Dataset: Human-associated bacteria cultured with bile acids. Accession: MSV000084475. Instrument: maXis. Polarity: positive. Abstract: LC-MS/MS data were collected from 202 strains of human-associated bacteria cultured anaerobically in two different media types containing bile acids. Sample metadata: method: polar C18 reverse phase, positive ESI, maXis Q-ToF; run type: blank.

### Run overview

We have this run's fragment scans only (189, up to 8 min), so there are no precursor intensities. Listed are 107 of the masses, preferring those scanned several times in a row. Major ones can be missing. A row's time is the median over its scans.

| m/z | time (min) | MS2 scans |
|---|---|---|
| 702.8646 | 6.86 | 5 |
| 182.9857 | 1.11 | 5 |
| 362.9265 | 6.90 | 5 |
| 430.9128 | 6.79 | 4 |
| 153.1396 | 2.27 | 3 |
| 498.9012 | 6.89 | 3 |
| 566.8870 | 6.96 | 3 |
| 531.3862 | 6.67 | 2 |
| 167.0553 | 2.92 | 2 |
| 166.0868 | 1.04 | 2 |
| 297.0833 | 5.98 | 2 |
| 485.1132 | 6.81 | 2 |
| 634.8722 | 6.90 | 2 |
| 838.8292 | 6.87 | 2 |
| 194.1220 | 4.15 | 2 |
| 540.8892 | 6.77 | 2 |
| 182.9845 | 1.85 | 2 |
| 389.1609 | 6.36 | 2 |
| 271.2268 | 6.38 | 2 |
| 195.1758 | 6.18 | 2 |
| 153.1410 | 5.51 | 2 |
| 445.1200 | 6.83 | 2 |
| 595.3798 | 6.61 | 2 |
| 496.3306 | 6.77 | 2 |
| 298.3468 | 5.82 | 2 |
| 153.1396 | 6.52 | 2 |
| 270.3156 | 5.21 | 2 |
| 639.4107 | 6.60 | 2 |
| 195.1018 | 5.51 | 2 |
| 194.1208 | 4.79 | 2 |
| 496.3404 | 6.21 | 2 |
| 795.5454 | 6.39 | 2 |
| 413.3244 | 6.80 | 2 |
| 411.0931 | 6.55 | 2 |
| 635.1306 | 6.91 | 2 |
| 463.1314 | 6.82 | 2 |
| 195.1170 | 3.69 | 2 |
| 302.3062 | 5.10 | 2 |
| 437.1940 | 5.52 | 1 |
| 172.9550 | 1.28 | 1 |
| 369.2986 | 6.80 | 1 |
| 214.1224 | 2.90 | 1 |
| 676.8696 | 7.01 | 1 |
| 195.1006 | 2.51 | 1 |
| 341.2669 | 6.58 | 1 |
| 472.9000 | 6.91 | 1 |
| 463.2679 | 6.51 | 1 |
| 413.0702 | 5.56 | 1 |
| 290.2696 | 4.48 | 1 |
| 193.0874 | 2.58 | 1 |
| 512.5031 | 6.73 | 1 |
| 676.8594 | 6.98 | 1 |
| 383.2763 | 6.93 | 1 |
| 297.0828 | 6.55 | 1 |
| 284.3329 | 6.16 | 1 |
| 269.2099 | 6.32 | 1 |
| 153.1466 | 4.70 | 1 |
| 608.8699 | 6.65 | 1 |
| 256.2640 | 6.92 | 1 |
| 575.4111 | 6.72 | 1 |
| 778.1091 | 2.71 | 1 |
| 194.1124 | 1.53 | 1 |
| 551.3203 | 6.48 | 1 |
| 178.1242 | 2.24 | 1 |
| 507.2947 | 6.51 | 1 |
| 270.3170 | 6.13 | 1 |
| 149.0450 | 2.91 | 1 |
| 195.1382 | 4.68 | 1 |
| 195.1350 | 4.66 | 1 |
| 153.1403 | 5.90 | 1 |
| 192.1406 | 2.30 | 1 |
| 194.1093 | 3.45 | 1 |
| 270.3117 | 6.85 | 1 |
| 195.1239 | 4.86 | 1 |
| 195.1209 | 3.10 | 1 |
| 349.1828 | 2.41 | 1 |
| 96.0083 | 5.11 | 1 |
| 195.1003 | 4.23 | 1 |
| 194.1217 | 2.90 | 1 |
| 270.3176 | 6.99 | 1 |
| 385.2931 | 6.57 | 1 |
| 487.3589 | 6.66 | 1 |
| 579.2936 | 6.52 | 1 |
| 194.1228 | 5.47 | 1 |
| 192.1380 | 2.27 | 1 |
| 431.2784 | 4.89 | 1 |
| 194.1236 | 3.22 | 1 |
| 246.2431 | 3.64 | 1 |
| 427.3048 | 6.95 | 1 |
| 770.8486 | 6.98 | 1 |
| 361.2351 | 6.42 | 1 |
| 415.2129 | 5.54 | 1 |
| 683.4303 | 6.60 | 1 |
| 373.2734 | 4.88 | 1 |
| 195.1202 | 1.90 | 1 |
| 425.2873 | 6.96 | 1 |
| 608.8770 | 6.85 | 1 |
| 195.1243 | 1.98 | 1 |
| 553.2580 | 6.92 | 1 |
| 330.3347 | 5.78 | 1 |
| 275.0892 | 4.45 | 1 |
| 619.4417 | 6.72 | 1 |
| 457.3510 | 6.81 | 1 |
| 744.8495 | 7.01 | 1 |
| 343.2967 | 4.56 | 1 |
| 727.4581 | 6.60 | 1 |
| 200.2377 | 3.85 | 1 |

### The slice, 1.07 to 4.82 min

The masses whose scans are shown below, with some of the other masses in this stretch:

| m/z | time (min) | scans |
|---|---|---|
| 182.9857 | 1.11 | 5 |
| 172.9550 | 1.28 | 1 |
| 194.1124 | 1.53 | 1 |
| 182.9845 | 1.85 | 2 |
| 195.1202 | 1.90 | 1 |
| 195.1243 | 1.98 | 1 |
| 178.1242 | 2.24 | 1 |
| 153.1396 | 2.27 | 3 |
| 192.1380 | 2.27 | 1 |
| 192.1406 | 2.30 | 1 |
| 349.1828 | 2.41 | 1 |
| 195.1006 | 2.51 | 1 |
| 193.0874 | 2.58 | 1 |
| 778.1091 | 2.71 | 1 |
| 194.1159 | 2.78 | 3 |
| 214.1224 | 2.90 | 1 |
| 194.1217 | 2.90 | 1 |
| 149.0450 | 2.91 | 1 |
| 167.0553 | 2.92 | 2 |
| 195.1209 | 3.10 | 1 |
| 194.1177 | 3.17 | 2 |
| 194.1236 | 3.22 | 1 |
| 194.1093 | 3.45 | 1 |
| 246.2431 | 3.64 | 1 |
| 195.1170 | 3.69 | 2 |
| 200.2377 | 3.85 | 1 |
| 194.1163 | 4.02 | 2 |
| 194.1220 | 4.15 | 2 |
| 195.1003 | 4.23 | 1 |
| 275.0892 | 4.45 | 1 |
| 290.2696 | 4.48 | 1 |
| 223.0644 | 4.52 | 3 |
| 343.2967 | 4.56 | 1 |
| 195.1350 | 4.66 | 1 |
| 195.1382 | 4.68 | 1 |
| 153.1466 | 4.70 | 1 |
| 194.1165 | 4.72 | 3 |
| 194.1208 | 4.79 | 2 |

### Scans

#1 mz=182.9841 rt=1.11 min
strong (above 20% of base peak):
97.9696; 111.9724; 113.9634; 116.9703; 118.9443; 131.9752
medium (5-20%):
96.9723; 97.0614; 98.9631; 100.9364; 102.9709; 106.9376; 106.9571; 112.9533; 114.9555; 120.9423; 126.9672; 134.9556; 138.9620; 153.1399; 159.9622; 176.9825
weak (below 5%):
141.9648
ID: Reads as inorganic or metal-containing ion. Estimated probability 0.65.

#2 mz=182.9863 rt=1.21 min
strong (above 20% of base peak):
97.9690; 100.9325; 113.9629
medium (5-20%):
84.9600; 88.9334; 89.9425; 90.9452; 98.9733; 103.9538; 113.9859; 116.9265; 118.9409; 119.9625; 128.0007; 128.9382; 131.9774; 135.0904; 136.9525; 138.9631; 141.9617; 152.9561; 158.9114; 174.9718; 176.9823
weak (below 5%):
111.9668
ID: Reads as inorganic or metal-containing ion. Estimated probability 0.80.

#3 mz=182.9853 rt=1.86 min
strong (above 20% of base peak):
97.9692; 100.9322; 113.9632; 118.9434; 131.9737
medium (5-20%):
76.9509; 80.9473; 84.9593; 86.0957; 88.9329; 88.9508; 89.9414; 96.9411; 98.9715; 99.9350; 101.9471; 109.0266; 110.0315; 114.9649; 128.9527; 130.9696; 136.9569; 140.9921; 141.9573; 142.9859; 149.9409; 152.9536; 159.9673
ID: Reads as inorganic or metal-containing ion. Estimated probability 0.80.

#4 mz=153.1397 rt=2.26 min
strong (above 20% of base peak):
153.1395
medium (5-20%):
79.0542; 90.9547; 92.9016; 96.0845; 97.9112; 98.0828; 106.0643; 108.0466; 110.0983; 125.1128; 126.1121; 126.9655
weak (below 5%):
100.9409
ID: Best ion formula, uncertain: C9H17N2+. This scan alone may not settle the call.

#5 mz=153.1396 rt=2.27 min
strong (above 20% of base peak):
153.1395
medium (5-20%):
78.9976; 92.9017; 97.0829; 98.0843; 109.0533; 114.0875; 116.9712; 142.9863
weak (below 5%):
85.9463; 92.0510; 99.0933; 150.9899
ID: The ion is C9H17N2+. This scan alone may not settle the call.

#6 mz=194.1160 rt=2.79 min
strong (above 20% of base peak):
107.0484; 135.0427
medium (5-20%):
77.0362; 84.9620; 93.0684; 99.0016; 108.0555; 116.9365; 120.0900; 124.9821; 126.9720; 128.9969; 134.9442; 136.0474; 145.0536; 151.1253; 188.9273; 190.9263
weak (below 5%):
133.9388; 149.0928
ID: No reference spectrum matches. No confident formula. Neutral losses: C3H9N to 135.0427.

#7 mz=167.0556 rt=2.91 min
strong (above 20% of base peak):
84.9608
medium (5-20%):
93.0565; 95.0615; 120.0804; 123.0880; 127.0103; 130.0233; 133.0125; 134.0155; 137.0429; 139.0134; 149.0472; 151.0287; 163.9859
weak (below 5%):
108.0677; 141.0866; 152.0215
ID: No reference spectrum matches. No confident formula.

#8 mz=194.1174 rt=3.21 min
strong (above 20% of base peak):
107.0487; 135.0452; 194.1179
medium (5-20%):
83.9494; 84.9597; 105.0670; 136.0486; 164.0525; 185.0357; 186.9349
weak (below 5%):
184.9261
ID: The ion is C11H16NO2+. This scan alone may not settle the call.

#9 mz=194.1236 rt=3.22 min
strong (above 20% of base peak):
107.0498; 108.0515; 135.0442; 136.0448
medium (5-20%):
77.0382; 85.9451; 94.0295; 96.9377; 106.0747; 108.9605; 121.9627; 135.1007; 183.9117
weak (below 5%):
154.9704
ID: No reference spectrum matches. No confident formula. Low-mass fragments fit 135.1007 C6H15O3+.

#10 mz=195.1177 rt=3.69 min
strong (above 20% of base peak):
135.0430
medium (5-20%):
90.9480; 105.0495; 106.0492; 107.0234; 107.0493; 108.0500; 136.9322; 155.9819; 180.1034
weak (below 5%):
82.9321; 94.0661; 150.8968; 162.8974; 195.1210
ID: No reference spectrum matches. No confident formula.

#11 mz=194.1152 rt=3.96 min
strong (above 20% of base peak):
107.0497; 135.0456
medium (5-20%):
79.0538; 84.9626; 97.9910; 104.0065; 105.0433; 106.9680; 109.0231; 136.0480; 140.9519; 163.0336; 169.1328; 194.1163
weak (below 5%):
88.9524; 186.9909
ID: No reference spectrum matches. No confident formula. Low-mass fragments fit 79.0538 C6H7+.

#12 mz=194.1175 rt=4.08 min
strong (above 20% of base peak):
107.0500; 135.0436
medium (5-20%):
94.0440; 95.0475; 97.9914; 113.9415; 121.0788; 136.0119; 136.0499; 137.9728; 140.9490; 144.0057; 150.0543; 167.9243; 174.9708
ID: The ion is C11H16NO2+. This scan alone may not settle the call. Estimated probability 0.97.
Annotated peaks:
- m/z 107.0500 C7H7O+ loss of C4H9NO
- m/z 135.0436 C8H7O2+ loss of C3H9N
- m/z 150.0543 C8H8NO2+ loss of C3H8

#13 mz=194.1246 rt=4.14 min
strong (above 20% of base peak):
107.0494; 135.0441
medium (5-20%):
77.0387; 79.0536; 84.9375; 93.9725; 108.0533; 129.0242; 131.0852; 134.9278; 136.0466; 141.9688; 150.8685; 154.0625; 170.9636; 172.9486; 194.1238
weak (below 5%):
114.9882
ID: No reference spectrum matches. No confident formula.

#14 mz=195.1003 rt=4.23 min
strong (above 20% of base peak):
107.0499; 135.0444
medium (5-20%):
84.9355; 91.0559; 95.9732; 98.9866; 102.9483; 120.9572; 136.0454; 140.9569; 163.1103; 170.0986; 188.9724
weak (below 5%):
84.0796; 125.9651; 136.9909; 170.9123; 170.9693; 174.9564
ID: Best ion formula, uncertain: C11H15O3+. This scan alone may not settle the call. Estimated probability 0.81.
Annotated peaks:
- m/z 107.0499 C7H7O+ loss of C4H8O2
- m/z 135.0444 C8H7O2+ loss of C3H8O

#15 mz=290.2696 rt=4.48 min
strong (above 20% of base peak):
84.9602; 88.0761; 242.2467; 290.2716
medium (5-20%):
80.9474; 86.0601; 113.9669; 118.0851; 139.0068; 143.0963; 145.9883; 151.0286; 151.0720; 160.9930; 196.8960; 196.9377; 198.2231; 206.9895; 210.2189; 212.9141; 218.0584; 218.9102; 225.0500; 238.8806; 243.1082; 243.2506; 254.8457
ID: Best ion formula, uncertain: C16H36NO3+. Estimated probability 0.87.
Ranked candidates:
- 16-hydroxypalmitic acid, O=C(O)CCCCCCCCCCCCCCCO as [M+NH4]+: 0.10
- N,N-bis(2-hydroxyethyl)dodecan-1-amine oxide, CCCCCCCCCCCC[N+]([O-])(CCO)CCO as [M+H]+: 0.03
- none of these: 0.87
Annotated peaks:
- m/z 86.0601 C4H8NO+
- m/z 88.0761 C4H10NO+
- m/z 242.2467 C15H32NO+ loss of CH4O2
- m/z 290.2716 C16H36NO3+ (precursor)

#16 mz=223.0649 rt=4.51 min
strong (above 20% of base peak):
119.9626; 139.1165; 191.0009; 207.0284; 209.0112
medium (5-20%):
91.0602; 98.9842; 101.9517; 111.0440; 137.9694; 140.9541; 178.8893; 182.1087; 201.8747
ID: Best ion formula, uncertain: C9H19S3+. This scan alone may not settle the call. Some main peaks are unassigned, so the spectrum may be mixed.

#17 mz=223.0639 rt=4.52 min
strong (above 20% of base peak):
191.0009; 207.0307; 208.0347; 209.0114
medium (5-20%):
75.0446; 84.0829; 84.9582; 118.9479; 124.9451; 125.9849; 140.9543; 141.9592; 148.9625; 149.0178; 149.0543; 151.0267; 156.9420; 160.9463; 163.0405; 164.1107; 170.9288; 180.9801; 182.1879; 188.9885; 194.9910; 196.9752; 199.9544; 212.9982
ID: Best ion formula, uncertain: C9H19S3+. This scan alone may not settle the call. Some main peaks are unassigned, so the spectrum may be mixed.

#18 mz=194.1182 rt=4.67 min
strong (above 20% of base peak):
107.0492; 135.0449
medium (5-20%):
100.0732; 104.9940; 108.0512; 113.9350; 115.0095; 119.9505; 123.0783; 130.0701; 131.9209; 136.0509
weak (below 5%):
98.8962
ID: The ion is C11H16NO2+. This scan alone may not settle the call. Estimated probability 0.98.
Annotated peaks:
- m/z 107.0492 C7H7O+ loss of C4H9NO
- m/z 135.0449 C8H7O2+ loss of C3H9N

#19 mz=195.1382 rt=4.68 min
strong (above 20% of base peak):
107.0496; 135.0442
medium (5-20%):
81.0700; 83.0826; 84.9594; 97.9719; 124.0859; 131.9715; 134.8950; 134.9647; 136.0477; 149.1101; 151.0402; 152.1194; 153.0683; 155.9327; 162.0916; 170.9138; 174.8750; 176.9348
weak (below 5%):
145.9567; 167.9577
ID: Best ion formula, uncertain: C12H19O2+. Some main peaks are unassigned, so the spectrum may be mixed.

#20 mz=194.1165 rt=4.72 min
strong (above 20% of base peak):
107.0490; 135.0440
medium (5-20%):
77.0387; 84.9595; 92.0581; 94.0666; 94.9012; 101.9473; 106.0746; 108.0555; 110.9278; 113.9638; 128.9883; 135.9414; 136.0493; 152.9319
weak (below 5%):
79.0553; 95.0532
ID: The ion is C11H16NO2+. This scan alone may not settle the call. Estimated probability 0.96.
Annotated peaks:
- m/z 77.0387 C6H5+
- m/z 107.0490 C7H7O+ loss of C4H9NO
- m/z 135.0440 C8H7O2+ loss of C3H9N

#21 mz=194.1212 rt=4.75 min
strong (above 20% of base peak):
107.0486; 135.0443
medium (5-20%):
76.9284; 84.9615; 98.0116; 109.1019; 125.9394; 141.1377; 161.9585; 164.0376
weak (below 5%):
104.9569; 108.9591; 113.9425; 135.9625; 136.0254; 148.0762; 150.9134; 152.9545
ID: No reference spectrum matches. No confident formula.

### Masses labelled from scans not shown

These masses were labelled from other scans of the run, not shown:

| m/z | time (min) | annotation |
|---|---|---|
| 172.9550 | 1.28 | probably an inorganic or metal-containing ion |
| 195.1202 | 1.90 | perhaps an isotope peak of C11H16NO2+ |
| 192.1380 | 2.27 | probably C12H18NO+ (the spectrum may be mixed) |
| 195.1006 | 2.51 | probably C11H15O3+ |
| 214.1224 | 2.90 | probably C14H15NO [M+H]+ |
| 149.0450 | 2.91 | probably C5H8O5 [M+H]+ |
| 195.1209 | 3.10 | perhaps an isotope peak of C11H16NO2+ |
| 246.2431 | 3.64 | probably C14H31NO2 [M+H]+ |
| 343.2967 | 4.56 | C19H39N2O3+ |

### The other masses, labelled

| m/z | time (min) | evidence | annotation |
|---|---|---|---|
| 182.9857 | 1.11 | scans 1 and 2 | probably an inorganic or metal-containing ion |
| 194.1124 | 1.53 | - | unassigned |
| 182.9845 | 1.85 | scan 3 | probably an inorganic or metal-containing ion |
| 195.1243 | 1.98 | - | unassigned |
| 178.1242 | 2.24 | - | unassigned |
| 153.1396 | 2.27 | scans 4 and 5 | tentatively C9H17N2+ |
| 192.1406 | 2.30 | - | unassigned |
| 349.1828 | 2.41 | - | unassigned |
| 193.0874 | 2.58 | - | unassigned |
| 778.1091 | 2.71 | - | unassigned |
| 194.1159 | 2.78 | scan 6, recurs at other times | unassigned (perhaps background, or a peak's tail) |
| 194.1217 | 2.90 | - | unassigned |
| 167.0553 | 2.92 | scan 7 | unassigned |
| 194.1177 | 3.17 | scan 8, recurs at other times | probably C11H16NO2+ (perhaps background, or a peak's tail) |
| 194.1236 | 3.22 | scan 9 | unassigned |
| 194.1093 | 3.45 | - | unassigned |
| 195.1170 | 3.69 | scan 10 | unassigned |
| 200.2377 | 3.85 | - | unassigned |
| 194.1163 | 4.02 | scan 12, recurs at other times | probably C11H16NO2+ (perhaps background, or a peak's tail) |
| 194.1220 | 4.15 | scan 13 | unassigned |
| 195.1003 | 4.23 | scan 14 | tentatively C11H15O3+ |
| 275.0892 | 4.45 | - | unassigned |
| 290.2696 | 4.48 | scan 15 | tentatively C16H36NO3+ |
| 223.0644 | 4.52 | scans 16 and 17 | tentatively C9H19S3+ (the spectrum may be mixed) |
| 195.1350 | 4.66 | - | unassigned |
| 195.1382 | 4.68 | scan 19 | tentatively C12H19O2+ (the spectrum may be mixed) |
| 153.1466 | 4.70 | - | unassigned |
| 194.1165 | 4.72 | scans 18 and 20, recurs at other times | probably C11H16NO2+ (perhaps background, or a peak's tail) |
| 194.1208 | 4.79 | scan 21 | unassigned |